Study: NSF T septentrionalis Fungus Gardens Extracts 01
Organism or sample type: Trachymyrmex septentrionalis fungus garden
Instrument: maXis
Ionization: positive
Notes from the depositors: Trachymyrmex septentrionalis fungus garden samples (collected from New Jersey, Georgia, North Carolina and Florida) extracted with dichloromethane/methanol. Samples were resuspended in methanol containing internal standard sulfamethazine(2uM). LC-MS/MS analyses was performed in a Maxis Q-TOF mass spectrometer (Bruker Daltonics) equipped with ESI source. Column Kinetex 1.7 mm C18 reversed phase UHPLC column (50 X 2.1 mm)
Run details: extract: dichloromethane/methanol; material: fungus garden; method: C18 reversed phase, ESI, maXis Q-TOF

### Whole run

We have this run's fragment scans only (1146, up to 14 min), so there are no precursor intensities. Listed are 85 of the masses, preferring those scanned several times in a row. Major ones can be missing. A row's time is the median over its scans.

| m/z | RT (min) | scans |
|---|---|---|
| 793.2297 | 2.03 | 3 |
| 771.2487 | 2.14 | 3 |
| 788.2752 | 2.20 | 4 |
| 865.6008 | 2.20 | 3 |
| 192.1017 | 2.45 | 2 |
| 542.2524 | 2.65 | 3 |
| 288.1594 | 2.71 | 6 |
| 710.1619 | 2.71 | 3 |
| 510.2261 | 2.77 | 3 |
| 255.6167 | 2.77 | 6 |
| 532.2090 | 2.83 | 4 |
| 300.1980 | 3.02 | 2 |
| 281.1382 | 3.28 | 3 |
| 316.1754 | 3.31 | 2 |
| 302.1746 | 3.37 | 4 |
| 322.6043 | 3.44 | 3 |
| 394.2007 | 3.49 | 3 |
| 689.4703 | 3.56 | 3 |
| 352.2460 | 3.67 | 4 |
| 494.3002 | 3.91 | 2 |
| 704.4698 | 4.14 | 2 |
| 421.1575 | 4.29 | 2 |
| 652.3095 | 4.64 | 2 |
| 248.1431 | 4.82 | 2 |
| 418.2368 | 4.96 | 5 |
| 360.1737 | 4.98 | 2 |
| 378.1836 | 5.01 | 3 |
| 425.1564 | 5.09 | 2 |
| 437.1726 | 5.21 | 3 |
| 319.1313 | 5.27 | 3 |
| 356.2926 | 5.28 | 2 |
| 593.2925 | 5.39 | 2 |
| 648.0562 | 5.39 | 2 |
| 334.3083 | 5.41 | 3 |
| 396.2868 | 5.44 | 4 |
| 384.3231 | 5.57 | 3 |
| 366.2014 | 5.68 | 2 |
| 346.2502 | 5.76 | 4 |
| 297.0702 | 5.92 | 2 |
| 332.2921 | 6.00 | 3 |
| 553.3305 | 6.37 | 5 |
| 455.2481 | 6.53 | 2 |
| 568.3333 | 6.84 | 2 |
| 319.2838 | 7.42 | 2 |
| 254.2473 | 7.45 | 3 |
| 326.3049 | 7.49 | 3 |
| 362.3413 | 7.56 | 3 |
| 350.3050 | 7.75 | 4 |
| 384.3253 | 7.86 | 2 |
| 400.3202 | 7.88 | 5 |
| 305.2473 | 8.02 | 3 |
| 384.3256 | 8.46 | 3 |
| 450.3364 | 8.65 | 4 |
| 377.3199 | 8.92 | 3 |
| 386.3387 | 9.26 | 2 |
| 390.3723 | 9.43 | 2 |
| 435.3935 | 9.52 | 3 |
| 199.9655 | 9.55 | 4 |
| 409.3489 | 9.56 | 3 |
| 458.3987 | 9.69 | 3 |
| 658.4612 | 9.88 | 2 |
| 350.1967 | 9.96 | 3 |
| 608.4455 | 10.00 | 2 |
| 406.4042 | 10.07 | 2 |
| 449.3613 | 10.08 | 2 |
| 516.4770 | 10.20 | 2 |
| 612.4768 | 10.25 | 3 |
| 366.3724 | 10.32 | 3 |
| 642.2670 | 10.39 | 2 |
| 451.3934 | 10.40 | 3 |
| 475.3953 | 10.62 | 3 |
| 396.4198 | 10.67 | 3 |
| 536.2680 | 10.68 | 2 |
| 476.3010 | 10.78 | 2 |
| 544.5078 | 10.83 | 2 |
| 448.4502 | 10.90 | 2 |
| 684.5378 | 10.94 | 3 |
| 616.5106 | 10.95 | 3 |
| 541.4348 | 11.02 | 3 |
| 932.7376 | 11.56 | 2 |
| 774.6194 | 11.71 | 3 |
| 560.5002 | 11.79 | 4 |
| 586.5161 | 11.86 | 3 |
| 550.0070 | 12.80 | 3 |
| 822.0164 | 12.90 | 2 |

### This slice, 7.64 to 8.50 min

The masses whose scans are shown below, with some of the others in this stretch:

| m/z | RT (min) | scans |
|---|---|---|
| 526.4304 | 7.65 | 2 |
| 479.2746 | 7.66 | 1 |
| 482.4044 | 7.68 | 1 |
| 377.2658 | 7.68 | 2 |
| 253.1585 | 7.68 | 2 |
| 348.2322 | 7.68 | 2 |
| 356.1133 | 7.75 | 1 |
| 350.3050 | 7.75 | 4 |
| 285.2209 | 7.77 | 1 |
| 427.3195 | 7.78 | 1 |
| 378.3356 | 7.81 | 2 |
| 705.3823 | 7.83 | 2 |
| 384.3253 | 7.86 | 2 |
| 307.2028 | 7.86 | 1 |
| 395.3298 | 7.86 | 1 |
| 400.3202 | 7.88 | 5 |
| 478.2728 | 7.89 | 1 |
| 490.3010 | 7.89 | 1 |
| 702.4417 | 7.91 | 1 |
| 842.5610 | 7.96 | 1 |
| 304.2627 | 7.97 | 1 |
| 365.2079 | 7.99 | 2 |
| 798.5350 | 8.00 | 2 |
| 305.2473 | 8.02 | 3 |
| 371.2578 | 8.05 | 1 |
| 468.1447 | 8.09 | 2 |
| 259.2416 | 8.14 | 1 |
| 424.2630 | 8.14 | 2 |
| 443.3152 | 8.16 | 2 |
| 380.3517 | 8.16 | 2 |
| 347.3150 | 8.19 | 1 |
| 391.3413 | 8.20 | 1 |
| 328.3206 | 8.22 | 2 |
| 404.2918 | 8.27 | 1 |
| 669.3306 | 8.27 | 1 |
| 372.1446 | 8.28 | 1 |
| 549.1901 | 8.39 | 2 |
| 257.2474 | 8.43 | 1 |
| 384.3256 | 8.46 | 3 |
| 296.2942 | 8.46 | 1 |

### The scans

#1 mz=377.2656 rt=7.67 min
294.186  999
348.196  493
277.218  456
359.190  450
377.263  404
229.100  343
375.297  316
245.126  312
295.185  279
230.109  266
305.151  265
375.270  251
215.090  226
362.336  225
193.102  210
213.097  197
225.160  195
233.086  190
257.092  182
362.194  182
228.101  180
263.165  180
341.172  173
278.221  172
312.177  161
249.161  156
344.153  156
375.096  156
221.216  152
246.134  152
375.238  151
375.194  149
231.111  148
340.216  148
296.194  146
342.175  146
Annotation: Tentative composition C21H38NaO4+. Another ion of the same compound would help confirm this. Some main peaks are unassigned, so the spectrum may be mixed.

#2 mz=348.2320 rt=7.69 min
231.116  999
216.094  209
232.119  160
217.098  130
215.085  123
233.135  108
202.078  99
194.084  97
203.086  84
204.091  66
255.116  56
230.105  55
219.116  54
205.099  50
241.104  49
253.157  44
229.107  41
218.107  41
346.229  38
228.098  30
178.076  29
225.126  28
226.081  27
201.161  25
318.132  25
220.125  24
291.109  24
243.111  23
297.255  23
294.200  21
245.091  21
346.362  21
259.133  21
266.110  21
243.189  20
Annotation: Tentative composition C24H30NO+.
Peak formulas, by exact mass:
- 253.157 = C18H21O+
- 231.116 = C18H15+
- 219.116 = C17H15+
- 216.094 = C17H12+•
- 203.086 = C16H11+
Candidates for C24H29NO [M+H]+, with the chance of each:
- Dexclamol, CC(C)C1(O)CCN2CC3c4ccccc4CCc4cccc(c43)C2C1: 0.13
- other: 0.87

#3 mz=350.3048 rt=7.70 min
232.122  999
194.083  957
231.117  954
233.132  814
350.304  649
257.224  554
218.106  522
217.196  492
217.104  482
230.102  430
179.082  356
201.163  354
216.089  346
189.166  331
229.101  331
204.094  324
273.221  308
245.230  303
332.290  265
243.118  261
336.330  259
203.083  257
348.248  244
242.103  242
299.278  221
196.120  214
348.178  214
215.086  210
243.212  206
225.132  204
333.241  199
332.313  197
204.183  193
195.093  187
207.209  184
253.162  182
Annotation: The ion is C22H40NO2+.

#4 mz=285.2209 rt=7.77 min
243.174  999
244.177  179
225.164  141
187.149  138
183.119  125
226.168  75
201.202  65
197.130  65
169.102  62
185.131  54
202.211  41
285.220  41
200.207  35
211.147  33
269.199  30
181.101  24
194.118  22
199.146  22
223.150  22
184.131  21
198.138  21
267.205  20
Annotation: The ion is C20H29O+.
Peak formulas, by exact mass:
- 285.220 = C20H29O+ (precursor)
- 243.174 = C17H23O+
- 225.164 = C17H21+
- 187.149 = C14H19+
- 169.102 = C13H13+

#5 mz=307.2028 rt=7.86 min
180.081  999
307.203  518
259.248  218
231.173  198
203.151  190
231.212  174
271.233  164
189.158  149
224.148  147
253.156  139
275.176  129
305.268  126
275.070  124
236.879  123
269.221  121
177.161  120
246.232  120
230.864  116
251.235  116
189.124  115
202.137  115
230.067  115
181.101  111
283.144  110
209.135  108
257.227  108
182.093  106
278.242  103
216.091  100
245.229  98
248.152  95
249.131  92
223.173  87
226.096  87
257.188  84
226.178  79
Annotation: Tentative composition C20H28NaO+. Another ion of the same compound would help confirm this. Some main peaks are unassigned, so the spectrum may be mixed.

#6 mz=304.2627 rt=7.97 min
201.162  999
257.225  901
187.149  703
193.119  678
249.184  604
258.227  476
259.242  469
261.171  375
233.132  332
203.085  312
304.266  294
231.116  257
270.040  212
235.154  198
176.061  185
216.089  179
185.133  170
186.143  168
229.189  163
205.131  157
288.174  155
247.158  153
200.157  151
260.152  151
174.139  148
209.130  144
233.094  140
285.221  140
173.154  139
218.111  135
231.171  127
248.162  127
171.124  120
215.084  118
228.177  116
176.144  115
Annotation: Tentative composition C20H34NO+. Some main peaks are unassigned, so the spectrum may be mixed.

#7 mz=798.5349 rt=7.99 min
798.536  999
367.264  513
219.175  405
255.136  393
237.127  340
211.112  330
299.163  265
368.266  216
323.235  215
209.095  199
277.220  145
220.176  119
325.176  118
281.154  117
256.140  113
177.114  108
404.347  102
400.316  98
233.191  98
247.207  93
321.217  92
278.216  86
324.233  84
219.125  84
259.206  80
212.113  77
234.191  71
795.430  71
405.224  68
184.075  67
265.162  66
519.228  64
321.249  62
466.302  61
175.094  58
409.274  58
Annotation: Tentative composition C42H79NaO10P+. What was isolated is the M+1 isotope of that ion.

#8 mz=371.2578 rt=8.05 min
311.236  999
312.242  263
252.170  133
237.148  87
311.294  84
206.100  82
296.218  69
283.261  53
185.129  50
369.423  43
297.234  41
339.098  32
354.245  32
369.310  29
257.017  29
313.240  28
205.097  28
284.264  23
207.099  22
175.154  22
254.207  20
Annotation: Tentative composition C24H35O3+.
Peak formulas, by exact mass:
- 311.236 = C22H31O+
- 237.148 = C14H21O3+

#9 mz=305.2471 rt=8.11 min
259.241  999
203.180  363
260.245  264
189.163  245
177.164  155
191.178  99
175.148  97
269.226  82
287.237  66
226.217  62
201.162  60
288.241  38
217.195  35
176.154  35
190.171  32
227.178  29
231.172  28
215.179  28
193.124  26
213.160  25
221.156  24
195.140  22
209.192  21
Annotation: The ion is C20H33O2+.
Peak formulas, by exact mass:
- 287.237 = C20H31O+
- 269.226 = C20H29+
- 259.241 = C19H31+
- 203.180 = C15H23+
- 189.163 = C14H21+
- 177.164 = C13H21+
- 175.148 = C13H19+

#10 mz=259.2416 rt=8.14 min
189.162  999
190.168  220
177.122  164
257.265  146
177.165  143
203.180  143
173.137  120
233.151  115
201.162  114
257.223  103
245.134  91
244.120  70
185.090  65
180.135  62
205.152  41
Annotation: The ion is C19H31+. May be an in-source fragment. Some main peaks are unassigned, so the spectrum may be mixed.

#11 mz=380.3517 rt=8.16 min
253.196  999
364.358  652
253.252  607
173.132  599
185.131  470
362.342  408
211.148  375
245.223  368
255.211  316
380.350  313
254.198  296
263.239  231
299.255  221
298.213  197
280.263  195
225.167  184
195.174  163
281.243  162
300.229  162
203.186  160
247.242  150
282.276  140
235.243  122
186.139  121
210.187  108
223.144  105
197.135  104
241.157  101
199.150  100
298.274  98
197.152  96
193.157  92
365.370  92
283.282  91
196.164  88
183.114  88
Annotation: Tentative composition C24H46NO2+. A better scan would help confirm this.

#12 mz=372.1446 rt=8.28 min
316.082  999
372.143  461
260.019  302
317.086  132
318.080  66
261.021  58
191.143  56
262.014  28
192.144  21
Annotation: Likely formula C21H25NOS2 ([M+H]+, ion C21H26NOS2+). Likely class: Benzothiazoles.
Peak formulas, by exact mass:
- 372.143 = C21H26NOS2+ (precursor)
- 316.082 = C17H18NOS2+
- 260.019 = C13H10NOS2+
- 191.143 = C13H19O+
Candidates for C21H25NOS2 [M+H]+, with the chance of each:
- CC(C)(C)c1cc(Sc2nc3ccccc3s2)cc(C(C)(C)C)c1O (in silico): 0.19
- CC(C)(C)c1cc(Sc2nc3ccccc3s2)c(O)c(C(C)(C)C)c1 (in silico): 0.04
- other: 0.77

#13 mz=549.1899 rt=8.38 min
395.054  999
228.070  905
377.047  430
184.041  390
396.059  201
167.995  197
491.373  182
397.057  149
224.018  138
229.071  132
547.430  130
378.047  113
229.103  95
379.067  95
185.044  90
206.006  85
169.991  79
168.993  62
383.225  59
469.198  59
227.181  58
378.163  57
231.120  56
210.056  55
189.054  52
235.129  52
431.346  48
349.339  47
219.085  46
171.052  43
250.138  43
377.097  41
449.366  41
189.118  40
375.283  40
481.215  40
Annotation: Tentative composition C27H37N2O4S3+.
Peak formulas, by exact mass:
- 481.215 = C27H33N2O4S+
- 469.198 = C26H33N2O2S2+
- 395.054 = C17H19N2O3S3+
- 377.097 = C18H21N2O3S2+
- 235.129 = C10H23N2S2+
- 231.120 = C15H19S+
- 228.070 = C10H14NO3S+
- 219.085 = C13H15OS+
- 189.054 = C11H9O3+
- 169.991 = C6H4NO3S+

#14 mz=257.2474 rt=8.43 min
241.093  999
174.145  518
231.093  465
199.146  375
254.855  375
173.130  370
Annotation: Tentative composition C16H33O2+.

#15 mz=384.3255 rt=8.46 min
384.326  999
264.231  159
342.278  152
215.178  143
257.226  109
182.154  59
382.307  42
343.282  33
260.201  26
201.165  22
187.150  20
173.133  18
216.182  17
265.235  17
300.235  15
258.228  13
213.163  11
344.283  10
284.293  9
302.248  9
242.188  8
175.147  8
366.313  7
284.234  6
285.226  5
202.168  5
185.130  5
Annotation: Likely formula C26H41NO ([M+H]+, ion C26H42NO+). Likely class: Prenol lipids.
Peak formulas, by exact mass:
- 384.326 = C26H42NO+ (precursor)
- 342.278 = C23H36NO+
- 302.248 = C20H32NO+
- 264.231 = C17H30NO+
- 260.201 = C17H26NO+
- 257.226 = C19H29+
- 215.178 = C16H23+
- 213.163 = C16H21+
- 182.154 = C11H20NO+
- 175.147 = C13H19+
- 173.133 = C13H17+
Candidates for C26H41NO [M+H]+, with the chance of each:
- C=CC1(C)CC=C2C(CCC3C(C)(C(=O)NC4CCCCC4)CCCC23C)C1: 0.08
- C=CC1(C)CCC=C2C1CCC1C(C)(C(=O)NC3CCCCC3)CCCC21C: 0.05
- other: 0.87

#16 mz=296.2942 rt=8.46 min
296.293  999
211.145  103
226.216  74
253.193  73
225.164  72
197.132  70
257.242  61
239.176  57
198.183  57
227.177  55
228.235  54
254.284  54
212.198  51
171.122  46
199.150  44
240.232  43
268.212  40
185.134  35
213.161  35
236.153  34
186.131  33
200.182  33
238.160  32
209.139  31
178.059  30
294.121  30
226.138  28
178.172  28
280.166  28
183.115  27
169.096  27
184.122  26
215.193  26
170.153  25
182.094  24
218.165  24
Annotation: Tentative composition C19H38NO+. A better scan would help confirm this.

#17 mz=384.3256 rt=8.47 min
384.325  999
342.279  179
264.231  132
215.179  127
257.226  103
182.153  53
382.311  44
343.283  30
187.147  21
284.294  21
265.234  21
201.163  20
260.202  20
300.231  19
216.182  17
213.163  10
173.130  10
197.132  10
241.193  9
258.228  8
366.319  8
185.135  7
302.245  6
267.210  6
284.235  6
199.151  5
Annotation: Likely formula C26H41NO ([M+H]+, ion C26H42NO+). Likely class: Prenol lipids.
Peak formulas, by exact mass:
- 384.325 = C26H42NO+ (precursor)
- 342.279 = C23H36NO+
- 300.231 = C20H30NO+
- 284.294 = C18H38NO+
- 264.231 = C17H30NO+
- 260.202 = C17H26NO+
- 257.226 = C19H29+
- 215.179 = C16H23+
- 213.163 = C16H21+
- 201.163 = C15H21+
- 197.132 = C15H17+
- 187.147 = C14H19+
- 182.153 = C11H20NO+
Candidates for C26H41NO [M+H]+, with the chance of each:
- C=CC1(C)CC=C2C(CCC3C(C)(C(=O)NC4CCCCC4)CCCC23C)C1: 0.08
- C=CC1(C)CCC=C2C1CCC1C(C)(C(=O)NC3CCCCC3)CCCC21C: 0.05
- other: 0.87

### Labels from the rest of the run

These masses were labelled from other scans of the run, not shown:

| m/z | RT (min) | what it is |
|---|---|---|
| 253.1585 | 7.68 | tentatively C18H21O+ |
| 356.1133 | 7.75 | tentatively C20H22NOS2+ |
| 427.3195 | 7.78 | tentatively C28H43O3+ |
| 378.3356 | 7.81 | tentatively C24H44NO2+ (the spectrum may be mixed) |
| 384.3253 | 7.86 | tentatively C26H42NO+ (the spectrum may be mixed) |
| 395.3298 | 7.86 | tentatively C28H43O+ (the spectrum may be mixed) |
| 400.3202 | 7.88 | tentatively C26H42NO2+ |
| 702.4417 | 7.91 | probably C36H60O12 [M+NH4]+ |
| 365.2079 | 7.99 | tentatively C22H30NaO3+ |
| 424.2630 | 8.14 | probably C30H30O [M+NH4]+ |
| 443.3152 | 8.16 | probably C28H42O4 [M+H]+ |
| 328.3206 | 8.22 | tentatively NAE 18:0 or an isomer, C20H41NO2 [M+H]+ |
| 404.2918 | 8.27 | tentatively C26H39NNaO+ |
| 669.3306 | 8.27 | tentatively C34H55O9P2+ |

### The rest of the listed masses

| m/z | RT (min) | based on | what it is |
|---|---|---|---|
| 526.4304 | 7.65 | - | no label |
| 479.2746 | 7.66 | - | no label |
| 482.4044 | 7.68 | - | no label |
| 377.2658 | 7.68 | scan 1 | tentatively C21H38NaO4+ (the spectrum may be mixed) |
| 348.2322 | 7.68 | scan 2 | tentatively C24H30NO+ |
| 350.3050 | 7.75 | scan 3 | probably C22H40NO2+ |
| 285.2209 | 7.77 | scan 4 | C20H29O+ |
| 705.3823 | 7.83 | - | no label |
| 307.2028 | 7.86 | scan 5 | tentatively C20H28NaO+ (the spectrum may be mixed) |
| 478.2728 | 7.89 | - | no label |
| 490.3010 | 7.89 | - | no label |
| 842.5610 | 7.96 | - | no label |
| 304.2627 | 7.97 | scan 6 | tentatively C20H34NO+ (the spectrum may be mixed) |
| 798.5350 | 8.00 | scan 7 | perhaps an isotope peak of C42H79NaO10P+ |
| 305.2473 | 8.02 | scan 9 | C20H33O2+ |
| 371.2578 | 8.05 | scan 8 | tentatively C24H35O3+ |
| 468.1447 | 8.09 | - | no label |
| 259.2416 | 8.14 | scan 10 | probably C19H31+ (the spectrum may be mixed) |
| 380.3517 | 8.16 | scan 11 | tentatively C24H46NO2+ |
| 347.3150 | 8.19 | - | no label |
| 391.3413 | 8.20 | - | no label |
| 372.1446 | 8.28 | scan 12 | probably C21H25NOS2 [M+H]+ |
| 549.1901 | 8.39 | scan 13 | tentatively C27H37N2O4S3+ |
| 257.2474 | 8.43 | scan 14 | tentatively C16H33O2+ |
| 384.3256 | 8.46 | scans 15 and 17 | probably C26H41NO [M+H]+ |
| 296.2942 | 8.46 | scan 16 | tentatively C19H38NO+ |